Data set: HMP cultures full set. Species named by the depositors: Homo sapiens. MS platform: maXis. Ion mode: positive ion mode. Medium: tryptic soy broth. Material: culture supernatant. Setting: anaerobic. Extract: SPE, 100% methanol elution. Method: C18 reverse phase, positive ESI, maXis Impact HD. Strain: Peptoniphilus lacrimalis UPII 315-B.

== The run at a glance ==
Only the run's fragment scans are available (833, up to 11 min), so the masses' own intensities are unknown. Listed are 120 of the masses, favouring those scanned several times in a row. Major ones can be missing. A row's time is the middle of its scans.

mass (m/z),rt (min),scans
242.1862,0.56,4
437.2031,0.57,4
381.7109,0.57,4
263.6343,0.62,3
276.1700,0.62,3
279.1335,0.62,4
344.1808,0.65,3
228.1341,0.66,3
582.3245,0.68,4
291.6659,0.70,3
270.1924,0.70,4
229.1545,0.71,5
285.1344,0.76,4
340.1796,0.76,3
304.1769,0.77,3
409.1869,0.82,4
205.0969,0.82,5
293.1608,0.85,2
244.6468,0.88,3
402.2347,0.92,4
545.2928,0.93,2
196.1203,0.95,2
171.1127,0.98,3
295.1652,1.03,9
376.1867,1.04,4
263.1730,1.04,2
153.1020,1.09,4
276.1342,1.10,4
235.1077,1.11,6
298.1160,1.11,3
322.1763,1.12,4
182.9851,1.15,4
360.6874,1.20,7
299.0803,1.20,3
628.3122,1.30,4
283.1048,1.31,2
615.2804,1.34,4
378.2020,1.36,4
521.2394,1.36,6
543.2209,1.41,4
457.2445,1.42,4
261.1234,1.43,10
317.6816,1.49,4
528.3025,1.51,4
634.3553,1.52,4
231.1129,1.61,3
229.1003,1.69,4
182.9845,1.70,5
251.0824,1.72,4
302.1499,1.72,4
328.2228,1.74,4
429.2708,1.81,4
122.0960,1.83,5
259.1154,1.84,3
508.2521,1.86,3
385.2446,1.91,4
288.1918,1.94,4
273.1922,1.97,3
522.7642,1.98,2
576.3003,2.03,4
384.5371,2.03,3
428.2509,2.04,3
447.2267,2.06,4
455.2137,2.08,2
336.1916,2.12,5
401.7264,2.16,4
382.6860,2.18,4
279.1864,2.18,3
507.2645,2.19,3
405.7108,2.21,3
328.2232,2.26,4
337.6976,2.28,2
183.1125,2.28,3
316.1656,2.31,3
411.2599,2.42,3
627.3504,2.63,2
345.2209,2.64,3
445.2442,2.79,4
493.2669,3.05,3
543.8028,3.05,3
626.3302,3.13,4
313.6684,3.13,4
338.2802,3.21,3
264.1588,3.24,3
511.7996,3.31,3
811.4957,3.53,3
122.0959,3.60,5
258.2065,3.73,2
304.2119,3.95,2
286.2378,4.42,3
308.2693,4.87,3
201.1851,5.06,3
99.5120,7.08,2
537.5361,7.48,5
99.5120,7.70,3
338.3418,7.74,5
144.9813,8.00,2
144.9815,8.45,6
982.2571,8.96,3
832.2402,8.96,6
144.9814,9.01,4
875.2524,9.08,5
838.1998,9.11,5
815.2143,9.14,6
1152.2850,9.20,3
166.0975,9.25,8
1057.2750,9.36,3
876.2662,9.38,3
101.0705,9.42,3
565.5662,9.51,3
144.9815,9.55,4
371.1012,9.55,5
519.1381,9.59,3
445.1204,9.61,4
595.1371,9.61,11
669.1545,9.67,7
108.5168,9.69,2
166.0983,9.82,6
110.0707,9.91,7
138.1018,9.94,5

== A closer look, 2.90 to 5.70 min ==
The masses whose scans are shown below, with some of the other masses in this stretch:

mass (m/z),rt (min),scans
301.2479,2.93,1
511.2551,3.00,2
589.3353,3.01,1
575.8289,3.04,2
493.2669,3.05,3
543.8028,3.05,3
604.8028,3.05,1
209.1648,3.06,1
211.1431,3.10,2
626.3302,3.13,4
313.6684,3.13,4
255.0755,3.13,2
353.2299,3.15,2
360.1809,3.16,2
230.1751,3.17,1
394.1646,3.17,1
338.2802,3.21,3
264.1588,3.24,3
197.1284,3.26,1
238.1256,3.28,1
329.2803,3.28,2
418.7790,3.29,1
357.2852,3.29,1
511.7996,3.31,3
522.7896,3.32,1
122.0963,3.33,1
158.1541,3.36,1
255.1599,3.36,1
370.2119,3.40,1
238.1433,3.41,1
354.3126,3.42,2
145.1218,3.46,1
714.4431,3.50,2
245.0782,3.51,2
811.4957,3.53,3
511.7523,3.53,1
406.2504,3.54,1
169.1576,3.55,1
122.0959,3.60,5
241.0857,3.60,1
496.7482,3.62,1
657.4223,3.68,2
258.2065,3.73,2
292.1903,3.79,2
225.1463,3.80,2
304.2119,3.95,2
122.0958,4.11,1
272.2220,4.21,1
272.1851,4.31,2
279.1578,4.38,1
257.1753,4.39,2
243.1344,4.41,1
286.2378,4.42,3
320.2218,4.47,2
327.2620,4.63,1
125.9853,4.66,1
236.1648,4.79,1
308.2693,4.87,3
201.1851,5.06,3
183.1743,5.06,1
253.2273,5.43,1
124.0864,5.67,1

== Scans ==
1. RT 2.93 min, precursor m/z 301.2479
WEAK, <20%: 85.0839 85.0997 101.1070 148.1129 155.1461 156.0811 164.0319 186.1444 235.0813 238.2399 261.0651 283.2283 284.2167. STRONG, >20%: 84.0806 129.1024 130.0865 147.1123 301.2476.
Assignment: [M+H]+ of C16H32N2O3; best candidate, uncertain: Lys-C10:0, CCCCCCCCCC(=O)NC(CCCCN)C(=O)O. (p = 0.62). Likely class: Carboxylic acids and derivatives.
Peak formulas, by exact mass: m/z 84.0806 C5H10N+ | m/z 101.1070 C5H13N2+ | m/z 129.1024 C6H13N2O+ | m/z 130.0865 C6H12NO2+ | m/z 147.1123 C6H15N2O2+ | m/z 301.2476 C16H33N2O3+ precursor
Candidates for C16H32N2O3 [M+H]+, with the chance of each: Lys-C10:0, CCCCCCCCCC(=O)NC(CCCCN)C(=O)O: 0.62 | not listed: 0.38

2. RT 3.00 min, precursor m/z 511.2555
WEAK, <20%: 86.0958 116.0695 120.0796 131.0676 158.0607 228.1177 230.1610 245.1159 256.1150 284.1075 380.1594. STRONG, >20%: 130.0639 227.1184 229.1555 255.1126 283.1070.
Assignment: C27H35N4O6+; most likely C27H34N4O6 as [M+H]+. No structure assigned. (p = 0.95).
Peak formulas, by exact mass: m/z 130.0639 C9H8N+ | m/z 227.1184 C14H15N2O+ | m/z 228.1177 C6H18N3O6+ | m/z 229.1555 C11H21N2O3+ | m/z 255.1126 C15H15N2O2+ | m/z 283.1070 C16H15N2O3+ | m/z 380.1594 C21H22N3O4+

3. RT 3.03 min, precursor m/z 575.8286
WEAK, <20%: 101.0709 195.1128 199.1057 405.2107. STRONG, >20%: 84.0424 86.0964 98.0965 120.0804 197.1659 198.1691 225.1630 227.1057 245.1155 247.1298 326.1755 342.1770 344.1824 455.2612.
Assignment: Small ions: 120.0804 C8H10N+, 101.0709 C4H9N2O+, 98.0965 C6H12N+, 86.0964 C5H12N+. Commonly read as 120.0804 (phenylalanine immonium), 86.0964 (leucine or isoleucine immonium), though other structures fit.

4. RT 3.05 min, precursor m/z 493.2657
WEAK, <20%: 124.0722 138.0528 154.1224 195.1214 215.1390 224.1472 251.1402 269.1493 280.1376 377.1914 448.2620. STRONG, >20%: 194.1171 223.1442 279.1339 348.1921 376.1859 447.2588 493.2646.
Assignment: C24H37N4O7+; most likely C24H36N4O7 as [M+H]+. No structure assigned. (p = 0.87).
Peak formulas, by exact mass: m/z 154.1224 C9H16NO+ | m/z 194.1171 C11H16NO2+ | m/z 215.1390 C10H19N2O3+ | m/z 223.1442 C12H19N2O2+ | m/z 251.1402 C13H19N2O3+ | m/z 269.1493 C13H21N2O4+ | m/z 279.1339 C14H19N2O4+ | m/z 348.1921 C18H26N3O4+ | m/z 376.1859 C19H26N3O5+ | m/z 447.2588 C23H35N4O5+ | m/z 493.2646 C24H37N4O7+ precursor

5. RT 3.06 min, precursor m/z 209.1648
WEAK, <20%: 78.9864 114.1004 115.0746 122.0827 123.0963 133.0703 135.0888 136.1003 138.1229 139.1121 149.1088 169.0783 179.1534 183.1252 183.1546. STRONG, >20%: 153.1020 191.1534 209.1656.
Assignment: The ion is C12H21N2O+. This scan alone may not settle the call.

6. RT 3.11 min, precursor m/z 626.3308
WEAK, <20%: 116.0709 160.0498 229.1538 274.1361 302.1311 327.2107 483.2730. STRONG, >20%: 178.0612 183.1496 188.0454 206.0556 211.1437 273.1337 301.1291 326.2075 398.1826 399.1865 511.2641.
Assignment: C31H44N7O7+; most likely C31H43N7O7 as [M+H]+. No structure assigned. (p = 0.96). Likely class: Carboxylic acids and derivatives.
Peak formulas, by exact mass: m/z 116.0709 C5H10NO2+ | m/z 160.0498 C8H6N3O+ | m/z 178.0612 C8H8N3O2+ | m/z 183.1496 C10H19N2O+ | m/z 188.0454 C9H6N3O2+ | m/z 206.0556 C9H8N3O3+ | m/z 211.1437 C11H19N2O2+ | m/z 229.1538 C11H21N2O3+ | m/z 398.1826 C20H24N5O4+

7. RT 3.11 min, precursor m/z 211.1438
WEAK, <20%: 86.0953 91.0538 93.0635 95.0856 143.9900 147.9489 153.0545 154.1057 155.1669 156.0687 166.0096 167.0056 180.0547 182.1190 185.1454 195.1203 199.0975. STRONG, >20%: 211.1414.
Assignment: Small ions: 95.0856 C7H11+, 91.0538 C7H7+, 86.0953 C5H12N+. Commonly read as 91.0538 (benzyl or tropylium), 86.0953 (leucine or isoleucine immonium), though other structures fit.

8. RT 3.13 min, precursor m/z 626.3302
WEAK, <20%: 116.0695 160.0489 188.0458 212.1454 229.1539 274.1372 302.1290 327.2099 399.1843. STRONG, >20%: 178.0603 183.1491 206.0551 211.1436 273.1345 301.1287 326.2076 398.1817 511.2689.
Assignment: C31H44N7O7+; most likely C31H43N7O7 as [M+H]+. No structure assigned. (p = 0.96). Likely class: Carboxylic acids and derivatives.
Peak formulas, by exact mass: m/z 116.0695 C5H10NO2+ | m/z 160.0489 C6H4N6+• | m/z 178.0603 C8H8N3O2+ | m/z 183.1491 C10H19N2O+ | m/z 188.0458 C9H6N3O2+ | m/z 206.0551 C9H8N3O3+ | m/z 211.1436 C11H19N2O2+ | m/z 229.1539 C11H21N2O3+ | m/z 302.1290 C19H16N3O+ | m/z 398.1817 C20H24N5O4+

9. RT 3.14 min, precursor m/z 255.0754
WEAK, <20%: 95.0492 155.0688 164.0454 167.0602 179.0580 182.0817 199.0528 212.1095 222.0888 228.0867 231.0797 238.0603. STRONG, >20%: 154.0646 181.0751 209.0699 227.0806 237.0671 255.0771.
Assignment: C14H11N2O3+; most likely C14H10N2O3 as [M+H]+. No structure assigned. (p = 0.96).
Peak formulas, by exact mass: m/z 154.0646 C11H8N+ | m/z 167.0602 C11H7N2+ | m/z 181.0751 C12H9N2+ | m/z 209.0699 C13H9N2O+ | m/z 227.0806 C13H11N2O2+ | m/z 237.0671 C14H9N2O2+ | m/z 255.0771 C14H11N2O3+ precursor
Candidates for C14H10N2O3 [M+H]+, with the chance of each: 9H-Pyrido(3,4-b)indole-3-carboxylic acid, 1-acetyl-, CC(=O)c1nc(C(=O)O)cc2c1[nH]c1ccccc12: 0.15 | O=C(O)c1cc2c([nH]c3ccccc32)c(C=CO)n1 (in silico): 0.10 | not listed: 0.75

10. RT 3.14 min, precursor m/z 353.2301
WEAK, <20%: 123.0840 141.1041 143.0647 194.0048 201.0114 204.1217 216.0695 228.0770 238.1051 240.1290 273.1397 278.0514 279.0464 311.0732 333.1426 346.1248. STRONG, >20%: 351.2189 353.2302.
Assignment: Unknown.

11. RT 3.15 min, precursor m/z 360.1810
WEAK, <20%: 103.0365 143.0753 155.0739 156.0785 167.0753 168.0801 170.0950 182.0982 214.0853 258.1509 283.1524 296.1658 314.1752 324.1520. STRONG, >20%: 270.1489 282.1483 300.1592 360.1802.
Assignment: C20H26NO5+; most likely C20H25NO5 as [M+H]+. No structure assigned. (p = 0.94).
Peak formulas, by exact mass: m/z 168.0801 C12H10N+ | m/z 170.0950 C12H12N+ | m/z 214.0853 C13H12NO2+ | m/z 270.1489 C17H20NO2+ | m/z 282.1483 C18H20NO2+ | m/z 296.1658 C19H22NO2+ | m/z 300.1592 C18H22NO3+ | m/z 314.1752 C19H24NO3+ | m/z 360.1802 C20H26NO5+ precursor

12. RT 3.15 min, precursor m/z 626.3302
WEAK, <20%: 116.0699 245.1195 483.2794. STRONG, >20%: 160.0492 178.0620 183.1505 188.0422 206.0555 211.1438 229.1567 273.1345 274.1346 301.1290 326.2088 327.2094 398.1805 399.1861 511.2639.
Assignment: C31H44N7O7+; most likely C31H43N7O7 as [M+H]+. No structure assigned. (p = 0.95). Likely class: Carboxylic acids and derivatives.
Peak formulas, by exact mass: m/z 116.0699 C5H10NO2+ | m/z 160.0492 C8H6N3O+ | m/z 206.0555 C9H8N3O3+ | m/z 211.1438 C11H19N2O2+ | m/z 483.2794 C23H39N4O7+

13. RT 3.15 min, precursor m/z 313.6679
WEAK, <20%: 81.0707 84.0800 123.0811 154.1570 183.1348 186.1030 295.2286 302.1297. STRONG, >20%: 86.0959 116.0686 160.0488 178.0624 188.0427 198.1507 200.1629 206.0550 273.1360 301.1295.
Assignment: Small ions: 86.0959 C5H12N+, 84.0800 C5H10N+, 81.0707 C6H9+. Commonly read as 86.0959 (leucine or isoleucine immonium), though other structures fit.

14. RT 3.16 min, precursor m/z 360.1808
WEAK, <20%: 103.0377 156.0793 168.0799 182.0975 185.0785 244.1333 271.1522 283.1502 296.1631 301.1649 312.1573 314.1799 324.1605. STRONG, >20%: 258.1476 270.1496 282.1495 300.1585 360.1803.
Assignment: C20H26NO5+; most likely C20H25NO5 as [M+H]+. No structure assigned. (p = 0.77).
Peak formulas, by exact mass: m/z 103.0377 C4H7O3+ | m/z 156.0793 C11H10N+ | m/z 168.0799 C12H10N+ | m/z 244.1333 C15H18NO2+ | m/z 258.1476 C16H20NO2+ | m/z 270.1496 C17H20NO2+ | m/z 282.1495 C18H20NO2+ | m/z 296.1631 C19H22NO2+ | m/z 300.1585 C18H22NO3+ | m/z 301.1649 C18H23NO3+• | m/z 312.1573 C19H22NO3+ | m/z 324.1605 C20H22NO3+ | m/z 360.1803 C20H26NO5+ precursor

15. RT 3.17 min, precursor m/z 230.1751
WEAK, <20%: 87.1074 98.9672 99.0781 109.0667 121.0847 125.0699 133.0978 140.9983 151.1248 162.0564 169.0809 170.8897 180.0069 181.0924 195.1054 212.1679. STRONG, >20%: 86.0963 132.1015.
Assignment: C12H24NO3+; most likely C12H23NO3 as [M+H]+. No structure assigned. (p = 0.92). Likely class: Carboxylic acids and derivatives. This scan alone may not settle the call.
Peak formulas, by exact mass: m/z 86.0963 C5H12N+ | m/z 121.0847 C5H13O3+ | m/z 132.1015 C6H14NO2+

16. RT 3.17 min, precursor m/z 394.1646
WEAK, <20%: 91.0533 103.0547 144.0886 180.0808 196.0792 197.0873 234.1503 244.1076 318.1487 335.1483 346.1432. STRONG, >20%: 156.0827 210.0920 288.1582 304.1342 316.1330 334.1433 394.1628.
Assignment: Ion formula probably C23H24NO5+. This scan alone may not settle the call. (p = 0.81).
Peak formulas, by exact mass: m/z 91.0533 C7H7+ | m/z 103.0547 C8H7+ | m/z 180.0808 C13H10N+ | m/z 210.0920 C14H12NO+ | m/z 244.1076 C15H16O3+• | m/z 304.1342 C20H18NO2+ | m/z 316.1330 C21H18NO2+ | m/z 318.1487 C21H20NO2+ | m/z 334.1433 C21H20NO3+ | m/z 346.1432 C22H20NO3+ | m/z 394.1628 C23H24NO5+ precursor

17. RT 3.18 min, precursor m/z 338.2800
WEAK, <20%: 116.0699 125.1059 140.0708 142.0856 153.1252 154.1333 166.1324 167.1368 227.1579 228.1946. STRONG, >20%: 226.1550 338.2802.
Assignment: Ion formula probably C19H36N3O2+. (p = 0.58).
Peak formulas, by exact mass: m/z 116.0699 C5H10NO2+ | m/z 125.1059 C7H13N2+ | m/z 142.0856 C7H12NO2+ | m/z 154.1333 C8H16N3+ | m/z 166.1324 C9H16N3+ | m/z 226.1550 C11H20N3O2+ | m/z 228.1946 C13H26NO2+ | m/z 338.2802 C19H36N3O2+ precursor

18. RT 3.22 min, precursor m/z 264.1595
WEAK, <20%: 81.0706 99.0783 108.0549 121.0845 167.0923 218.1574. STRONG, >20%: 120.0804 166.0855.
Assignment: [M+H]+, C15H21NO3, CCCCCC(=O)NC(Cc1ccccc1)C(=O)O, Phe-C6:0 [level 2].
Peak formulas, by exact mass: m/z 120.0804 C8H10N+ phenylalanine immonium | m/z 166.0855 C9H12NO2+ (piece *NC(Cc1ccccc1)C(=O)O)

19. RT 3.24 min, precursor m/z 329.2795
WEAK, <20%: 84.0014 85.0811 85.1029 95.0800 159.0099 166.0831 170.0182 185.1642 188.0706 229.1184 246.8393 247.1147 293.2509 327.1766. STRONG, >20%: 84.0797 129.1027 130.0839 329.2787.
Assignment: The ion is C18H37N2O3+.

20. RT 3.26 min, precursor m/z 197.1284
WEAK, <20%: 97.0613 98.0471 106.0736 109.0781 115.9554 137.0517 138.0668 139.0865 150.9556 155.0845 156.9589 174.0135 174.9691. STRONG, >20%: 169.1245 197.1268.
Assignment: Ion formula probably C10H17N2O2+. This scan alone may not settle the call.

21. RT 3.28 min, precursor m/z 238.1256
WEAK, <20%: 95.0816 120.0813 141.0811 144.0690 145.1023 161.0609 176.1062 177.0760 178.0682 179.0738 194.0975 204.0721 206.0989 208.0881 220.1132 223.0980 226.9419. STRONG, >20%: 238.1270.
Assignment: Precursor loses CH4O to 206.0989. Small ions: 120.0813 C8H10N+. Commonly read as 120.0813 (phenylalanine immonium), though other structures fit.

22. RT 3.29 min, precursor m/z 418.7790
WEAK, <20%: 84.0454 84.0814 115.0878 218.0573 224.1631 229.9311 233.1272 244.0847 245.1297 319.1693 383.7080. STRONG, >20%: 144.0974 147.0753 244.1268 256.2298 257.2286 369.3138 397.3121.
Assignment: Small ions: 147.0753 C5H11N2O3+, 84.0814 C5H10N+, 84.0454 C4H6NO+. Commonly read as 84.0814 (lysine or pipecolate immonium), though other structures fit.

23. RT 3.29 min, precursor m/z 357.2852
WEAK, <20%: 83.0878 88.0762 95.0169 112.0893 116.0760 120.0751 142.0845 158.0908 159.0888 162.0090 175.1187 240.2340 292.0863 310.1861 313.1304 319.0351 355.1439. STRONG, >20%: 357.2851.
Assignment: The ion is C18H37N4O3+. This scan alone may not settle the call.

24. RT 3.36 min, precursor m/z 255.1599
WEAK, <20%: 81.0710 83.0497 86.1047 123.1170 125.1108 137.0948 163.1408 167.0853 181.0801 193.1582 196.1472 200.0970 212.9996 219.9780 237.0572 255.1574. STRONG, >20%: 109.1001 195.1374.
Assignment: Ion formula probably C14H23O4+. (p = 0.60).
Peak formulas, by exact mass: m/z 83.0497 C5H7O+ | m/z 109.1001 C8H13+ | m/z 123.1170 C9H15+ | m/z 137.0948 C9H13O+ | m/z 167.0853 C13H11+ | m/z 193.1582 C13H21O+ | m/z 195.1374 C12H19O2+ | m/z 255.1574 C14H23O4+ precursor
Candidates for C14H22O4 [M+H]+, with the chance of each: CC(=O)OC1CC2CC(C3CCCCC3)OC2O1: 0.14 | COC(=O)C1CC(C)(C)C2CCC3(OCCO3)C12: 0.04 | not listed: 0.82

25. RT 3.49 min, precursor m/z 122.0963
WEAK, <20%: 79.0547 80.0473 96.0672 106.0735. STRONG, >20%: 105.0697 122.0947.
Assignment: The ion is C8H12N+. (p = 1.00). Likely class: Benzene and substituted derivatives.
Peak formulas, by exact mass: m/z 79.0547 C6H7+ | m/z 105.0697 C8H9+ | m/z 122.0947 C8H12N+ precursor

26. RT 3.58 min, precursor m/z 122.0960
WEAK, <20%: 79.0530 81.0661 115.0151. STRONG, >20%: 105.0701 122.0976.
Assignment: The ion is C8H12N+. (p = 1.00).
Peak formulas, by exact mass: m/z 79.0530 C6H7+ | m/z 105.0701 C8H9+

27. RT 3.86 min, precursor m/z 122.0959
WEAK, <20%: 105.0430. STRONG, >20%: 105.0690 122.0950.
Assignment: The ion is C8H12N+. (p = 1.00). Likely class: Benzene and substituted derivatives.
Peak formulas, by exact mass: m/z 105.0690 C8H9+ | m/z 122.0950 C8H12N+ precursor

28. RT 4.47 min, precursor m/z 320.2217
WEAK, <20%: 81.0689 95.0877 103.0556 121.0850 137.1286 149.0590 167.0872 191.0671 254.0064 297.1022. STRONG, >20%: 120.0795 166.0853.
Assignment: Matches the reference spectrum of Phe-C10:0. Formula C19H29NO3, ion [M+H]+, structure CCCCCCCCCC(=O)NC(Cc1ccccc1)C(=O)O.
Peak formulas, by exact mass: m/z 81.0689 C6H9+ | m/z 120.0795 C8H10N+ phenylalanine immonium | m/z 149.0590 C9H9O2+ (piece *C(Cc1ccccc1)C(=O)O) | m/z 166.0853 C9H12NO2+ (piece *NC(Cc1ccccc1)C(=O)O)

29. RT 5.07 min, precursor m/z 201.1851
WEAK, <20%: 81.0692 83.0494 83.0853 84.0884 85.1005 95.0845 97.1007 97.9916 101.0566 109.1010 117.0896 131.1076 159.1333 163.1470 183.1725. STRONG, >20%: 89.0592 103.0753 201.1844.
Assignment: The ion is C12H25O2+. (p = 1.00). Likely class: Fatty Acyls.
Peak formulas, by exact mass: m/z 81.0692 C6H9+ | m/z 83.0494 C5H7O+ | m/z 83.0853 C6H11+ | m/z 85.1005 C6H13+ | m/z 95.0845 C7H11+ | m/z 97.1007 C7H13+ | m/z 103.0753 C5H11O2+ | m/z 109.1010 C8H13+ | m/z 117.0896 C6H13O2+ | m/z 131.1076 C7H15O2+ | m/z 183.1725 C12H23O+ | m/z 201.1844 C12H25O2+ precursor

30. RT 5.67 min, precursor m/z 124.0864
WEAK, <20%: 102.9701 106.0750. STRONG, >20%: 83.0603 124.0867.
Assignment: The ion is C6H10N3+. (p = 0.97).
Peak formulas, by exact mass: m/z 83.0603 C4H7N2+ | m/z 124.0867 C6H10N3+ precursor

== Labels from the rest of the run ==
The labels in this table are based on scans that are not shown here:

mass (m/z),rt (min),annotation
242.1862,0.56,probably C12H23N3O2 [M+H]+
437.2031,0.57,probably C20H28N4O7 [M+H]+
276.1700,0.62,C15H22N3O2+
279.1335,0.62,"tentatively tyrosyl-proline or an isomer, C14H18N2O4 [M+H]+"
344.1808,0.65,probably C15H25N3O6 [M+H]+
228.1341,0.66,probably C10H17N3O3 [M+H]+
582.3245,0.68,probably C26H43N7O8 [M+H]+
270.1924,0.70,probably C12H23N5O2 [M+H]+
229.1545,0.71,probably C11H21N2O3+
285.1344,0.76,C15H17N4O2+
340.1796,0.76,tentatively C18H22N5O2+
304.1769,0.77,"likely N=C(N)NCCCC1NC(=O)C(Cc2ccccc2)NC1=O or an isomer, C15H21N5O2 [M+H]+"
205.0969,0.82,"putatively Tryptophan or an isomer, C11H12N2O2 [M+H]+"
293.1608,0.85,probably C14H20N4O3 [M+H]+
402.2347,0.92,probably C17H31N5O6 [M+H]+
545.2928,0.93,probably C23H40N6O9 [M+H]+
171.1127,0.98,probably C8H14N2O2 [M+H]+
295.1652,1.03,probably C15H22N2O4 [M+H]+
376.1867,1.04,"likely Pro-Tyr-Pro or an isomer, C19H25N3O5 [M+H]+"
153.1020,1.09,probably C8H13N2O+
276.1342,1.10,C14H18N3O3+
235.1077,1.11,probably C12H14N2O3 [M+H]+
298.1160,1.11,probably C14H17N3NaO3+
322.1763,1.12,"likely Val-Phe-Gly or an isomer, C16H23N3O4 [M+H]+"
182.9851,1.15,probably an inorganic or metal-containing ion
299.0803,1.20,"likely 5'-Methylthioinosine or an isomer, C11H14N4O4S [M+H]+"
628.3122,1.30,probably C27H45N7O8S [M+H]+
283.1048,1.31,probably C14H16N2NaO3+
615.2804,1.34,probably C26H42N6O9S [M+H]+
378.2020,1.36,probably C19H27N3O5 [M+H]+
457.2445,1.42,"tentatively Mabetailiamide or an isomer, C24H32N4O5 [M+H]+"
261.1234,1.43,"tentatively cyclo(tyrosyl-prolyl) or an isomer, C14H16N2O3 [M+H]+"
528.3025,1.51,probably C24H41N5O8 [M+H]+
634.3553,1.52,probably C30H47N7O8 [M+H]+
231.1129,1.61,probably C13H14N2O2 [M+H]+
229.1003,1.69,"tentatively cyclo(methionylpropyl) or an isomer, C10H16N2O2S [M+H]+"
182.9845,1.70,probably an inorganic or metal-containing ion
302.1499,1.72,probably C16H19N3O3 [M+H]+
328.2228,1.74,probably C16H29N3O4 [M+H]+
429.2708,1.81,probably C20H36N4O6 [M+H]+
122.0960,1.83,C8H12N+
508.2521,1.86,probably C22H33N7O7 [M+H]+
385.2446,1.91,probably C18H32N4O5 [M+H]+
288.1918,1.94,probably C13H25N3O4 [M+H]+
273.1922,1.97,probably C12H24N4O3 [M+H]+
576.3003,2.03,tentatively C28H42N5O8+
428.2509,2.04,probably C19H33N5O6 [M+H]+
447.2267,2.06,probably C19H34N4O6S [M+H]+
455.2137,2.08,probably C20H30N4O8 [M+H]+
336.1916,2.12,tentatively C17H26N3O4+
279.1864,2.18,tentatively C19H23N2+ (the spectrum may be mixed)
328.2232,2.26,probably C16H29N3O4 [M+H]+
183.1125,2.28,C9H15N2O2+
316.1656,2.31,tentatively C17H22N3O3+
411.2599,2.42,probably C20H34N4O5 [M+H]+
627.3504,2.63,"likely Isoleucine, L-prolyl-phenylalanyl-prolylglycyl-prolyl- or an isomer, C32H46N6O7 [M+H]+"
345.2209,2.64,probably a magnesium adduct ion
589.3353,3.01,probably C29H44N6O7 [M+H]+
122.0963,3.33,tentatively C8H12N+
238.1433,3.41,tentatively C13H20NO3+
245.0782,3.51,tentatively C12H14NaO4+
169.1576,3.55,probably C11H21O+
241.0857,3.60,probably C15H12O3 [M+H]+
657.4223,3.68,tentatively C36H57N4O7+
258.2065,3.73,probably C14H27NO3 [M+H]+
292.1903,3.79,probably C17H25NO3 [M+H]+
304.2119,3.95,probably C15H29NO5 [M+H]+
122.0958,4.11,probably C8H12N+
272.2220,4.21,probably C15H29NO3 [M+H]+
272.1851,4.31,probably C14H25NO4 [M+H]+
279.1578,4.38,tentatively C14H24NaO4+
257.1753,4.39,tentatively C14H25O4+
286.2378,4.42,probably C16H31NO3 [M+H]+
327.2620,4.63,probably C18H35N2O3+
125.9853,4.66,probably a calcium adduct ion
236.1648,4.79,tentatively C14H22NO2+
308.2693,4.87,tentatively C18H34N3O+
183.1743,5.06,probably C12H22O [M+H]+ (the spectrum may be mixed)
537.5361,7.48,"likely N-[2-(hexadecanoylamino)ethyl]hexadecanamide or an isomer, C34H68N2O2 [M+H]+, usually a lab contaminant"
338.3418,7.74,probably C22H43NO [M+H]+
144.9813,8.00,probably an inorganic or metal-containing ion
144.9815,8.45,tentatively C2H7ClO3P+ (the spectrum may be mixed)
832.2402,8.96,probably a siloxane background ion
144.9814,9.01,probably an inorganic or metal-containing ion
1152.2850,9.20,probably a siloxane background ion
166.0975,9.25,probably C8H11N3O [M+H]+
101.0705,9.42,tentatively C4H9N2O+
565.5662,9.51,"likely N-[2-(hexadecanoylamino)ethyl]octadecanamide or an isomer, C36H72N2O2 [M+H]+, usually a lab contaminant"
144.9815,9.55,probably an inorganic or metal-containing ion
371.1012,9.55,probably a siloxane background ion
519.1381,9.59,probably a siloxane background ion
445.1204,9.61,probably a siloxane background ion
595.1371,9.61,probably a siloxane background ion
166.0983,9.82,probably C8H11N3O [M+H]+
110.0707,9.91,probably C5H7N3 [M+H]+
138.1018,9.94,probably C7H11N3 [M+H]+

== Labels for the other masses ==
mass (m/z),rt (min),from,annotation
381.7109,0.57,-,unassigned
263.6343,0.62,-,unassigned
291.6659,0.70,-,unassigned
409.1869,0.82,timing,probably [2M+H]+ of the molecule that gives 205.0969 (putatively Tryptophan or an isomer)
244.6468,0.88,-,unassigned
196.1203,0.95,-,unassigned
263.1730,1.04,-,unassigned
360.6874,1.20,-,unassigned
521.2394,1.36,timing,probably [2M+H]+ of the molecule that gives 261.1234 (tentatively cyclo(tyrosyl-prolyl) or an isomer)
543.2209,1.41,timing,probably [2M+Na]+ of the molecule that gives 261.1234 (tentatively cyclo(tyrosyl-prolyl) or an isomer)
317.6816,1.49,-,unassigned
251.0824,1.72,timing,probably [M+Na]+ of the molecule that gives 229.1003 (tentatively cyclo(methionylpropyl) or an isomer)
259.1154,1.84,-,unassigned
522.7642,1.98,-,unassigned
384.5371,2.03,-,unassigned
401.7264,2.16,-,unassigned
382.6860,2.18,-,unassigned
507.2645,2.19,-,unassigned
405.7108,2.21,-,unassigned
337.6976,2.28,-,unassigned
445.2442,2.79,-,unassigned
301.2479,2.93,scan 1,"tentatively Lys-C10:0, C16H32N2O3 [M+H]+"
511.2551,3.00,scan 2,probably C27H34N4O6 [M+H]+
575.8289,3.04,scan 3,unassigned
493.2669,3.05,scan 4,probably C24H36N4O7 [M+H]+
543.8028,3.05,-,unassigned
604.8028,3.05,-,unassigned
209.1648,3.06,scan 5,probably C12H21N2O+
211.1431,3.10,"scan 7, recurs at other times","unassigned (perhaps background, or a peak's tail)"
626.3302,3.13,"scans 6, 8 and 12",probably C31H43N7O7 [M+H]+
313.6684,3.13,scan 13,unassigned
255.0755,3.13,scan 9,probably C14H10N2O3 [M+H]+
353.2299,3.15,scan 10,unassigned
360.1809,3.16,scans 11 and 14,probably C20H25NO5 [M+H]+
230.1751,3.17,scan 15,probably C12H23NO3 [M+H]+
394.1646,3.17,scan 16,tentatively C23H24NO5+
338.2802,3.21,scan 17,tentatively C19H36N3O2+
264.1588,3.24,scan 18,"putatively Phe-C6:0, C15H21NO3 [M+H]+"
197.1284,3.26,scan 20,tentatively C10H17N2O2+
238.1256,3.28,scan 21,unassigned
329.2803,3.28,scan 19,probably C18H37N2O3+
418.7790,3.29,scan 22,unassigned
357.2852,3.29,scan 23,probably C18H37N4O3+
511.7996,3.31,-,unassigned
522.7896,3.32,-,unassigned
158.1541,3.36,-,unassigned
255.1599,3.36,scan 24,tentatively C14H23O4+
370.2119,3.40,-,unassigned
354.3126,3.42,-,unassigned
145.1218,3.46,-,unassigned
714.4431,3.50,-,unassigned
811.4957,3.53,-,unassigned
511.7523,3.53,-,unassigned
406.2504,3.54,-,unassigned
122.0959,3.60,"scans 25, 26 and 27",C8H12N+
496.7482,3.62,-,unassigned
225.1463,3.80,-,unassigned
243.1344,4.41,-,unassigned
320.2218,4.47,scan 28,"putatively Phe-C10:0, C19H29NO3 [M+H]+"
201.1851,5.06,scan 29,C12H25O2+
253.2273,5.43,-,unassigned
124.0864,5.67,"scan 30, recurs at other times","C6H10N3+ (perhaps background, or a peak's tail)"
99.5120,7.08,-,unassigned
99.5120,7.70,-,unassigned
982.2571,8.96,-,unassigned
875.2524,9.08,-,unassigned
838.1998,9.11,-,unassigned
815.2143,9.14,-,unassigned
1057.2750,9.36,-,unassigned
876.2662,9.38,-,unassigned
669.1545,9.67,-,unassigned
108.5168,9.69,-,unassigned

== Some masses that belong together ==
- At 0.82 min, 2 masses probably come from one molecule, putatively Tryptophan or an isomer (C11H12N2O2): 205.0969 [M+H]+ and 409.1869 [2M+H]+.
- At 1.43 min, 3 masses probably come from one molecule, tentatively cyclo(tyrosyl-prolyl) or an isomer (C14H16N2O3): 261.1234 [M+H]+, 521.2394 [2M+H]+ and 543.2209 [2M+Na]+.
- At 1.69 min, 2 masses probably come from one molecule, tentatively cyclo(methionylpropyl) or an isomer (C10H16N2O2S): 229.1003 [M+H]+ and 251.0824 [M+Na]+.